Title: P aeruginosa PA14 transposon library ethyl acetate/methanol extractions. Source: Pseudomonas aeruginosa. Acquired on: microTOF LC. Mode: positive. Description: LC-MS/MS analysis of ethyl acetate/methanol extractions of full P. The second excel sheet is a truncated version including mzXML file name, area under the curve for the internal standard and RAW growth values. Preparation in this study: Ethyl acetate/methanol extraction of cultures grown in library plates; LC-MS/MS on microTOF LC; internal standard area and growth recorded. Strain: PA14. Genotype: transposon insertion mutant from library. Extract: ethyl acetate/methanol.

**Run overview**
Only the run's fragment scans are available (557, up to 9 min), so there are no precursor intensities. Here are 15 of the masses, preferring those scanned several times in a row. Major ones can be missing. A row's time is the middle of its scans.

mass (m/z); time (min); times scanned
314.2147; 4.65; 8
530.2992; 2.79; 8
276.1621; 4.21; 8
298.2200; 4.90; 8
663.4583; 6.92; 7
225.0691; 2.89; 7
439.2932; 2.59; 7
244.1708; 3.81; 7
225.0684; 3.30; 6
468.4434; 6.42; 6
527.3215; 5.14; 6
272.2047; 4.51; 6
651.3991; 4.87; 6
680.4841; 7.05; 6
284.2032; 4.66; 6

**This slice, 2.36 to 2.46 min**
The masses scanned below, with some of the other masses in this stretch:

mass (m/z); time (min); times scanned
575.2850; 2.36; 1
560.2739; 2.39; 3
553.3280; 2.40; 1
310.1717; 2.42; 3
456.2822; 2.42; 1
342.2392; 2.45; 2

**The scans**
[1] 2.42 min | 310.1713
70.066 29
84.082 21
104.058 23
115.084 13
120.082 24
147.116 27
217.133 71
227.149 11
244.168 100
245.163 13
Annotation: Ion formula probably C19H21FN3+. This scan alone may not settle the call. Some main peaks are unassigned, so the spectrum may be mixed.

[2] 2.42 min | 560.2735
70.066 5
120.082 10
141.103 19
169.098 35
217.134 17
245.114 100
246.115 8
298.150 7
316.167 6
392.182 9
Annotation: Likely CC(N)C(=O)N1CCCC1C(=O)NC(Cc1ccccc1)C(=O)N1CCCC1C(=O)NC(CCC(=O)O)C(=O)O or a close isomer (C27H37N5O8, [M+H]+).
Assigned peaks: 70.066: C4H8N+ | 120.082: C8H10N+ | 141.103: C7H13N2O+ | 169.098: C8H13N2O2+ | 217.134: C13H17N2O+ | 245.114: C10H17N2O5+

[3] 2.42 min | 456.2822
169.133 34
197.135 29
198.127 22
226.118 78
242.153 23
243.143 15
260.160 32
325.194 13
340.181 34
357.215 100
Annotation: Ion C21H38N5O6+, likely [M+H]+ of C21H37N5O6; structure open. This scan alone may not settle the call.
Assigned peaks: 169.133: C9H17N2O+ | 197.135: C15H17+ | 198.127: C14H16N+ | 226.118: C10H16N3O3+ | 243.143: C10H19N4O3+ | 260.160: C11H22N3O4+ | 325.194: C20H25N2O2+ | 357.215: C16H29N4O5+ (C5H9NO lost)
Chance of each structure for C21H37N5O6 [M+H]+: 6% CC(C)CC(NC(=O)C(CCC(N)=O)NC(=O)C1CCCN1C(=O)C(N)C(C)C)C(=O)O (in silico) | 4% CCC(C)C(NC(=O)C(CCC(N)=O)NC(=O)C1CCCN1C(=O)C(N)C(C)C)C(=O)O (in silico) | 90% none of these

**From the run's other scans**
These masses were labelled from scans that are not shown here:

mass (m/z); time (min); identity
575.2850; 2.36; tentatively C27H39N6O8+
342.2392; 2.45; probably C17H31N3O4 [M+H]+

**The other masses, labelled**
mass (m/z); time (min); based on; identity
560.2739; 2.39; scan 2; likely CC(N)C(=O)N1CCCC1C(=O)NC(Cc1ccccc1)C(=O)N1CCCC1C(=O)NC(CCC(=O)O)C(=O)O or an isomer, C27H37N5O8 [M+H]+
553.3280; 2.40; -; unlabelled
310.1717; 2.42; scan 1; tentatively C19H21FN3+ (the spectrum may be mixed)
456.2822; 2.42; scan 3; probably C21H37N5O6 [M+H]+